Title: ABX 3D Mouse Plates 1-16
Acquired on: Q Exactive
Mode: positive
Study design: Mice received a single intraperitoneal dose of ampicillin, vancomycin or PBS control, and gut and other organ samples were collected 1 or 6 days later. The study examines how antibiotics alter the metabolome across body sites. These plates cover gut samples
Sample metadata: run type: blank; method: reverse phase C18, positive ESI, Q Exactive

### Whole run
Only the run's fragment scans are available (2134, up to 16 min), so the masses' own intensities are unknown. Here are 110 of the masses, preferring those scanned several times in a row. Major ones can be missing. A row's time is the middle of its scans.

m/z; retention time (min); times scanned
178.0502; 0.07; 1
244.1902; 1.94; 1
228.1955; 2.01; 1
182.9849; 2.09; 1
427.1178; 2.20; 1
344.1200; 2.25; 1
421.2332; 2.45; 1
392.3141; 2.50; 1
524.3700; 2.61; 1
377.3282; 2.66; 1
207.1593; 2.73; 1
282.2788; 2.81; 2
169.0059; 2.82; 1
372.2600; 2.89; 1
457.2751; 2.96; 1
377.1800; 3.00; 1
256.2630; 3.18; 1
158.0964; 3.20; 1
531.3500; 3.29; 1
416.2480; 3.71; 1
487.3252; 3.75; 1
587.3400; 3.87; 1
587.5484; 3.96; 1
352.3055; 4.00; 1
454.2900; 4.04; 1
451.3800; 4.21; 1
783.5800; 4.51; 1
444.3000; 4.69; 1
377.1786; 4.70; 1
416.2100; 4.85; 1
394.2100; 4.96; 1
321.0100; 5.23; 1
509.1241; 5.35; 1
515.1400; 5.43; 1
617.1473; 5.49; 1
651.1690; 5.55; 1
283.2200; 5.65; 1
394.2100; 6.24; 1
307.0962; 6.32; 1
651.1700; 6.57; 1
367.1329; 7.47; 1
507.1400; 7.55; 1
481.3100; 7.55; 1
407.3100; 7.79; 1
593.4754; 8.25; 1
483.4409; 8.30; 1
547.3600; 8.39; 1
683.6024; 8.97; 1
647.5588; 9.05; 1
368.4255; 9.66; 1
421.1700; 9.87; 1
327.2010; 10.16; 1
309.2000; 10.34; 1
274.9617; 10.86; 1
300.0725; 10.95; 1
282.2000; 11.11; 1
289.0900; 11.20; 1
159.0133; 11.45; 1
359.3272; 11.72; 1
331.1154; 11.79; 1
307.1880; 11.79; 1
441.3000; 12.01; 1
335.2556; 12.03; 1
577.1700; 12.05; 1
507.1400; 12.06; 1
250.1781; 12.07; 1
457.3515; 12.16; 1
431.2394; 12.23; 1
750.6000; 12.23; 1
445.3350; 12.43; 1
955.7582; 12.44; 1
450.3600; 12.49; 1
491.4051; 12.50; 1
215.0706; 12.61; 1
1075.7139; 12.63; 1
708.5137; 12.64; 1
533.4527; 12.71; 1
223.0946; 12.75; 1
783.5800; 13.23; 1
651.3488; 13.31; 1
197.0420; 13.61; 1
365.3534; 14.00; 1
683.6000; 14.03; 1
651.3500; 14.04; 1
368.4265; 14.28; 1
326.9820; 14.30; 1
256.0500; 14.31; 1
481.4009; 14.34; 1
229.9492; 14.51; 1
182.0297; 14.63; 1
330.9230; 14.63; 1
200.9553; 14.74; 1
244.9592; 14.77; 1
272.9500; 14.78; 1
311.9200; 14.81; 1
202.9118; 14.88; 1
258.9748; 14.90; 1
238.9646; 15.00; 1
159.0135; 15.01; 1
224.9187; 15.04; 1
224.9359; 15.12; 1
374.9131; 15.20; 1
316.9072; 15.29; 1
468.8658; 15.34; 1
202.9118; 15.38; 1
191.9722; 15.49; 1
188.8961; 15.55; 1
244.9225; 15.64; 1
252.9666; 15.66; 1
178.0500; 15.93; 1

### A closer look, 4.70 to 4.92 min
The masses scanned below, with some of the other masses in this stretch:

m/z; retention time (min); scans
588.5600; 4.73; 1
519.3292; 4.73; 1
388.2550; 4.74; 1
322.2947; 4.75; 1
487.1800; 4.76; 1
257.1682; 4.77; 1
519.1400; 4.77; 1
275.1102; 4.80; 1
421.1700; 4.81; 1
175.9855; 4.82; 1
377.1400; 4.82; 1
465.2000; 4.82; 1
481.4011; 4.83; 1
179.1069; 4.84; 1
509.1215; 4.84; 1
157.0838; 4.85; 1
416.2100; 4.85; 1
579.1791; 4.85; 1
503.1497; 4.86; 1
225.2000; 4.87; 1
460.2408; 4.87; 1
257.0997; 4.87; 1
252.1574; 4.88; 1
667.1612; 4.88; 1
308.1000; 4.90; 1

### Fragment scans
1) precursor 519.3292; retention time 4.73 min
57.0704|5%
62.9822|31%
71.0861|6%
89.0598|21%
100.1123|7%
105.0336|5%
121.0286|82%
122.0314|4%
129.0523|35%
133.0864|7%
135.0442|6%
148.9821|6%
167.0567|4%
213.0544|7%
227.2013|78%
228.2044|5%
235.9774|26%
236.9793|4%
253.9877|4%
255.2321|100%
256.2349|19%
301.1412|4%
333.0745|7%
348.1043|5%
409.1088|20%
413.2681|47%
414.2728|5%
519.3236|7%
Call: Tentative composition C28H48NaO7+.
Peak formulas, by exact mass: 301.1412 C16H22NaO4+; 255.2321 C16H31O2+; 227.2013 C14H27O2+; 213.0544 C13H9O3+; 135.0442 C8H7O2+; 129.0523 C4H10NaO3+; 105.0336 C7H5O+; 71.0861 C5H11+; 57.0704 C4H9+

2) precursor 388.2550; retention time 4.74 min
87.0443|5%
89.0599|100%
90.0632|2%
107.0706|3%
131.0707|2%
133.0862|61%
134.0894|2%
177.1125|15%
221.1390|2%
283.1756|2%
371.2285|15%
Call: Likely Octaethylene glycol, OCCOCCOCCOCCOCCOCCOCCOCCO (C16H34O9, [M+NH4]+).
Chance of each structure for C16H34O9 [M+NH4]+: Octaethylene glycol, OCCOCCOCCOCCOCCOCCOCCOCCO, p=0.90; something else, p=0.10
Peak formulas, by exact mass: 371.2285 C16H35O9+; 177.1125 C8H17O4+ (*CCOCCOCCOCCO); 133.0862 C6H13O3+ (*CCOCCOCCO); 89.0599 C4H9O2+ (*CCOCCO); 87.0443 C4H7O2+

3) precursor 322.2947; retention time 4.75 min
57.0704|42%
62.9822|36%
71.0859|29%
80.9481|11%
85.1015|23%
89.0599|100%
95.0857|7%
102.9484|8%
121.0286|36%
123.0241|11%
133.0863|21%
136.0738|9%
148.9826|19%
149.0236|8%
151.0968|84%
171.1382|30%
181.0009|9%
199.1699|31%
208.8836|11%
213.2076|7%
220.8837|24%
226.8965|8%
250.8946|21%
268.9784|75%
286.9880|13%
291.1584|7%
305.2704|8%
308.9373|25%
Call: By mass alone: 95.0857 C7H11+, 89.0599 C4H9O2+, 85.1015 C6H13+, 71.0859 C5H11+, 57.0704 C4H9+.

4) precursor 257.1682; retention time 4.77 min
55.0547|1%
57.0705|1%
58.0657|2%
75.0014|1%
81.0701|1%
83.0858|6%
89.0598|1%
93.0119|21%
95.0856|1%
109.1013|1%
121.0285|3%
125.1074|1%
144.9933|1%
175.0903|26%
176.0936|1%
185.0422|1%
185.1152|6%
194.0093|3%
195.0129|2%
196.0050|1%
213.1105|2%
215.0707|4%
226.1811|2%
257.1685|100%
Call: By mass alone: 83.0858 C6H11+, 58.0657 C3H8N+, 57.0705 C4H9+, 55.0547 C4H7+. Ranked ion formulas (unconfirmed): C13H25N2OS+, score 0.26.

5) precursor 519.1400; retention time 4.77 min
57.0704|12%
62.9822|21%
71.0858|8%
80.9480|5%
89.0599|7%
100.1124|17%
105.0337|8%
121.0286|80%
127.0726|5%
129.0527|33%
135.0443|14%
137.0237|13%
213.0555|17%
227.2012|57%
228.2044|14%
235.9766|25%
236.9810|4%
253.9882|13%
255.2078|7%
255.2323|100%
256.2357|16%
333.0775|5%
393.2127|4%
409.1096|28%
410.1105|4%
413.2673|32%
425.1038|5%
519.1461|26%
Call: By mass alone: 100.1124 C6H14N+, 89.0599 C4H9O2+, 71.0858 C5H11+, 57.0704 C4H9+.

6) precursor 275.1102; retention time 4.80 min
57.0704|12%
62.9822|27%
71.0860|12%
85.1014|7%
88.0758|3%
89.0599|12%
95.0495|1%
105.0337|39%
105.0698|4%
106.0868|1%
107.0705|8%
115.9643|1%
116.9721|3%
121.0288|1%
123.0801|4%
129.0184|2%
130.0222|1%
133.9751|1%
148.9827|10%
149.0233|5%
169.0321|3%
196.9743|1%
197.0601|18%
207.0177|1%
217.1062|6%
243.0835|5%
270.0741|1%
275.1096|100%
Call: Mass differences fit CH4O to 243.0835. By mass alone: 107.0705 C4H11O3+, 105.0698 C8H9+, 89.0599 C4H9O2+, 88.0758 C4H10NO+, 85.1014 C6H13+, 71.0860 C5H11+, 57.0704 C4H9+.

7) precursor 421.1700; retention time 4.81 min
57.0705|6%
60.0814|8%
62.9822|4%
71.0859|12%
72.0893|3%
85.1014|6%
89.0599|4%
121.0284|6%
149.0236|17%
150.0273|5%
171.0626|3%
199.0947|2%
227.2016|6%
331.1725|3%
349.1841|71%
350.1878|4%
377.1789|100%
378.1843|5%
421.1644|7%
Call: Likely formula C16H30O11 ([M+Na]+, ion C16H30NaO11+).
Chance of each structure for C16H30O11 [M+Na]+: O=C(O)C(=O)OCCOCCOCCOCCOCCOCCOCCO (in silico), p=0.20; something else, p=0.80
Peak formulas, by exact mass: 421.1644 C16H30NaO11+ precursor; 377.1789 C15H30NaO9+; 149.0236 C8H5O3+; 85.1014 C6H13+; 71.0859 C5H11+; 57.0705 C4H9+

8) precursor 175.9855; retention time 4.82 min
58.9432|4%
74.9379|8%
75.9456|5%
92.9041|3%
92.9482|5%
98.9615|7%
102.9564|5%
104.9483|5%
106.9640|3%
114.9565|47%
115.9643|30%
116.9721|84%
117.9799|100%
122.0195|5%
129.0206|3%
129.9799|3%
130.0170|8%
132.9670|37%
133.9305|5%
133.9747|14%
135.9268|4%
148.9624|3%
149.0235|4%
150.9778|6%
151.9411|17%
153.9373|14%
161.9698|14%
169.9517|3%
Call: Likely inorganic or metal-containing ion.

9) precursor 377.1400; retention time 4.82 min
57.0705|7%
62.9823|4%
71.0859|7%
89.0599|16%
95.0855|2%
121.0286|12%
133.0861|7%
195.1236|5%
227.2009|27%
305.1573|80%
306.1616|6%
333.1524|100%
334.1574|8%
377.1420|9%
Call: Mass differences fit CO2 to 333.1524. By mass alone: 89.0599 C4H9O2+, 71.0859 C5H11+, 57.0705 C4H9+.

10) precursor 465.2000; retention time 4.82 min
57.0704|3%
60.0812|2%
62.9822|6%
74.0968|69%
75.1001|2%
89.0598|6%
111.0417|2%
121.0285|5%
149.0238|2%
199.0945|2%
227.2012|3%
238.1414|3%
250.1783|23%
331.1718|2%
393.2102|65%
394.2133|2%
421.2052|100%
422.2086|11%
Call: By mass alone: 89.0598 C4H9O2+, 74.0968 C4H12N+.

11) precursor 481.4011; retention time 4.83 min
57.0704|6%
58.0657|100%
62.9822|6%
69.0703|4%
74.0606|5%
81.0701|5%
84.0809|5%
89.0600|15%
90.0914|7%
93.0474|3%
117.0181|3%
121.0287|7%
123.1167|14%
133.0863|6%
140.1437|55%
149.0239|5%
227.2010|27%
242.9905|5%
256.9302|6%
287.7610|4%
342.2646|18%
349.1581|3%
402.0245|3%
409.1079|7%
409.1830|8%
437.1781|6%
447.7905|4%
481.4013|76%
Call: Likely formula C28H52N2O4 ([M+H]+, ion C28H53N2O4+).
Peak formulas, by exact mass: 481.4013 C28H53N2O4+ precursor; 342.2646 C19H36NO4+; 227.2010 C14H27O2+; 149.0239 C8H5O3+; 140.1437 C9H18N+; 123.1167 C9H15+; 90.0914 C4H12NO+; 84.0809 C5H10N+; 81.0701 C6H9+; 74.0606 C3H8NO+; 58.0657 C3H8N+; 57.0704 C4H9+

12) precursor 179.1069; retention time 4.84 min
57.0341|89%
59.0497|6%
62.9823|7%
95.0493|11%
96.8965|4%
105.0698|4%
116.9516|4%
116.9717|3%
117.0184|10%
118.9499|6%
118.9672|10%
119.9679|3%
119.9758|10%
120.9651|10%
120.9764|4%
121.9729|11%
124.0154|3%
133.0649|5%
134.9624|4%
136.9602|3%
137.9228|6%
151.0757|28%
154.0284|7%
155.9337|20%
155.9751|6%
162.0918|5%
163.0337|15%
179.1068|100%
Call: Likely formula C11H14O2 ([M+H]+, ion C11H15O2+).
Peak formulas, by exact mass: 179.1068 C11H15O2+ precursor; 151.0757 C9H11O2+; 133.0649 C9H9O+; 105.0698 C8H9+; 95.0493 C6H7O+; 59.0497 C3H7O+; 57.0341 C3H5O+

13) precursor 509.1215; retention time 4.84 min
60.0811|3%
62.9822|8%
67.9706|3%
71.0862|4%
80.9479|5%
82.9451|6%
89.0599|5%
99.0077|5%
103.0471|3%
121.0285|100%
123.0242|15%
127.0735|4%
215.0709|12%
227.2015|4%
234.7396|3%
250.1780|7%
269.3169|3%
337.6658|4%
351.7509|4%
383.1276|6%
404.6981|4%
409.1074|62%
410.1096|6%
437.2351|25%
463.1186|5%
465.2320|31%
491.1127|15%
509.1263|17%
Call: Mass differences fit H2O to 491.1127. By mass alone: 99.0077 C4H3O3+.

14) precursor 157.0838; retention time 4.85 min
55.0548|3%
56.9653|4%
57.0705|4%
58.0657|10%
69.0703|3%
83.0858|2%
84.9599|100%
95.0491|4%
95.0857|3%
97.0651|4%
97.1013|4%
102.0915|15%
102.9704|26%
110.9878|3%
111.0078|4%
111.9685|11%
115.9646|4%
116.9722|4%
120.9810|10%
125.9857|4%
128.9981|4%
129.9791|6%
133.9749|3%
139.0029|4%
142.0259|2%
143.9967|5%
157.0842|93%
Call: Tentative composition C6H14NaO3+. Possibly formed in the source. Much of the strong signal is not assigned to this ion.

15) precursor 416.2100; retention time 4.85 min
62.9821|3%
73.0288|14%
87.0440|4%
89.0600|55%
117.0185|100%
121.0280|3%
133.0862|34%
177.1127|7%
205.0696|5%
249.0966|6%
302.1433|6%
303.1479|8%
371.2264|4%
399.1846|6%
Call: Likely formula C16H30O11 ([M+NH4]+, ion C16H34NO11+).
Chance of each structure for C16H30O11 [M+NH4]+: O=C(O)C(=O)OCCOCCOCCOCCOCCOCCOCCO (in silico), p=0.19; something else, p=0.81
Peak formulas, by exact mass: 399.1846 C16H31O11+; 302.1433 C10H24NO9+; 177.1127 C8H17O4+; 133.0862 C6H13O3+; 117.0185 C4H5O4+; 89.0600 C4H9O2+; 73.0288 C3H5O2+

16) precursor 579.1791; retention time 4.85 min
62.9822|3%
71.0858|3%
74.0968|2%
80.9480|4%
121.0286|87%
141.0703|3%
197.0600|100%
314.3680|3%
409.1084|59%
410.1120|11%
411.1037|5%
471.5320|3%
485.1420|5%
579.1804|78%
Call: Tentative composition C38H27O6+.
Peak formulas, by exact mass: 579.1804 C38H27O6+ precursor; 485.1420 C32H21O5+; 411.1037 C29H15O3+; 409.1084 C26H17O5+; 197.0600 C13H9O2+

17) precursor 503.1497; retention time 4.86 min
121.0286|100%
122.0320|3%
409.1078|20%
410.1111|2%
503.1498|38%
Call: Likely formula C32H22O6 ([M+H]+, ion C32H23O6+).
Peak formulas, by exact mass: 503.1498 C32H23O6+ precursor; 409.1078 C26H17O5+

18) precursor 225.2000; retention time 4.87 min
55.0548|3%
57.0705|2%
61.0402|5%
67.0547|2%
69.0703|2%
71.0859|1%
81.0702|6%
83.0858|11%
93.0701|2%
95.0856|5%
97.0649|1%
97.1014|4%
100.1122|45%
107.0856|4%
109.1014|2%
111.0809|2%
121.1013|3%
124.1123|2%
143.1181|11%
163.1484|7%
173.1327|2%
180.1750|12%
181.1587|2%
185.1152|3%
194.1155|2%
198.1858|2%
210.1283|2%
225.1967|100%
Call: Unassigned.

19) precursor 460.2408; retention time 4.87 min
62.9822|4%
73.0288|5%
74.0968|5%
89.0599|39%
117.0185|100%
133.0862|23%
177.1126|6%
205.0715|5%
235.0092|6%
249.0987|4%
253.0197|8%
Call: Tentatively bis[2-[2-[2-(2-hydroxyethoxy)ethoxy]ethoxy]ethyl], O=C(OCCOCCOCCOCCO)C(=O)OCCOCCOCCOCCO (C18H34O12, [M+NH4]+). Class: Carboxylic acids and derivatives.
Chance of each structure for C18H34O12 [M+NH4]+: bis[2-[2-[2-(2-hydroxyethoxy)ethoxy]ethoxy]ethyl], O=C(OCCOCCOCCOCCO)C(=O)OCCOCCOCCOCCO, p=0.51; O=C(O)C(=O)OCCOCCOCCOCCOCCOCCOCCOCCO (in silico), p=0.03; something else, p=0.46
Peak formulas, by exact mass: 253.0197 C7H9O10+; 235.0092 C7H7O9+; 205.0715 C8H13O6+; 177.1126 C8H17O4+; 133.0862 C6H13O3+; 117.0185 C4H5O4+; 89.0599 C4H9O2+; 73.0288 C3H5O2+

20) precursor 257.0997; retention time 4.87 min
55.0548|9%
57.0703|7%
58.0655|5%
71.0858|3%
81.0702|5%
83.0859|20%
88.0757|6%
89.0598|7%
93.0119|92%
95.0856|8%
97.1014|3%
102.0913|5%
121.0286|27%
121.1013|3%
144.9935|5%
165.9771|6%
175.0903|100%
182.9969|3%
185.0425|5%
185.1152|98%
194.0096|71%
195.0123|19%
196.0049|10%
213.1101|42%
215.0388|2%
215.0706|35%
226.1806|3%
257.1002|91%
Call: Mass differences fit CO2 to 213.1101. By mass alone: 95.0856 C7H11+, 89.0598 C4H9O2+, 88.0757 C4H10NO+, 83.0859 C6H11+, 57.0703 C4H9+, 55.0548 C4H7+.

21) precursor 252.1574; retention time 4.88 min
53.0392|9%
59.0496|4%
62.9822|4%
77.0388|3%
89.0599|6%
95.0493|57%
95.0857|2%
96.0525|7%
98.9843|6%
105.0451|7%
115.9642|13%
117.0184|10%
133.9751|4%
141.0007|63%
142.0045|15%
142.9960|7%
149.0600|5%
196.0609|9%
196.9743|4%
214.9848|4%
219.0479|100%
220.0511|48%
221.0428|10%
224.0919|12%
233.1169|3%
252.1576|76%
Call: By mass alone: 89.0599 C4H9O2+, 53.0392 C4H5+.

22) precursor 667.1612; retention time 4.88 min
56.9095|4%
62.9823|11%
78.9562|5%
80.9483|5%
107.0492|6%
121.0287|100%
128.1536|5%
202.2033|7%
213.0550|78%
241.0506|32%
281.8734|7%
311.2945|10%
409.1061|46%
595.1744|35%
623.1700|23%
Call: Mass differences fit CO2 to 623.1700. Ranked ion formulas (unconfirmed): C20H37N4O17P2+, score 0.14.

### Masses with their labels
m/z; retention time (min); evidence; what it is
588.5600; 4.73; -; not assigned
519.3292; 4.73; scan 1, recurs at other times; tentatively C28H48NaO7+ (perhaps background, or a peak's tail)
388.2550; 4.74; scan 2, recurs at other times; likely Octaethylene glycol, C16H34O9 [M+NH4]+, usually a lab contaminant (perhaps background, or a peak's tail)
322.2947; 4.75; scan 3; not assigned
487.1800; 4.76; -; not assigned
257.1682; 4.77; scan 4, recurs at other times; not assigned (perhaps background, or a peak's tail)
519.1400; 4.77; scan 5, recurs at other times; not assigned (perhaps background, or a peak's tail)
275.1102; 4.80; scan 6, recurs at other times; not assigned (perhaps background, or a peak's tail)
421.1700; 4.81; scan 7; probably C16H30O11 [M+Na]+
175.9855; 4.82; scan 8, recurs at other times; probably an inorganic or metal-containing ion (perhaps background, or a peak's tail)
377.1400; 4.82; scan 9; not assigned
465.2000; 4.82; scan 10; not assigned
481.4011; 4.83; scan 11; probably C28H52N2O4 [M+H]+
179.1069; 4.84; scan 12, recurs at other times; probably C11H14O2 [M+H]+ (perhaps background, or a peak's tail)
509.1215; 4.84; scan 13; not assigned
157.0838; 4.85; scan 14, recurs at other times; tentatively C6H14NaO3+ (the spectrum may be mixed) (perhaps background, or a peak's tail)
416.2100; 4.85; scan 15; probably C16H30O11 [M+NH4]+
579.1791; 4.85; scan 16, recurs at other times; tentatively C38H27O6+ (perhaps background, or a peak's tail)
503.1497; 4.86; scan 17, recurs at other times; probably C32H22O6 [M+H]+ (perhaps background, or a peak's tail)
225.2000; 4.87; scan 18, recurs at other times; not assigned (perhaps background, or a peak's tail)
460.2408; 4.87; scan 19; tentatively bis[2-[2-[2-(2-hydroxyethoxy)ethoxy]ethoxy]ethyl], C18H34O12 [M+NH4]+, usually a lab contaminant
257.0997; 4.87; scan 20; not assigned
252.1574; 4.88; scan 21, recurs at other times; not assigned (perhaps background, or a peak's tail)
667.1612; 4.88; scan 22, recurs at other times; not assigned (perhaps background, or a peak's tail)
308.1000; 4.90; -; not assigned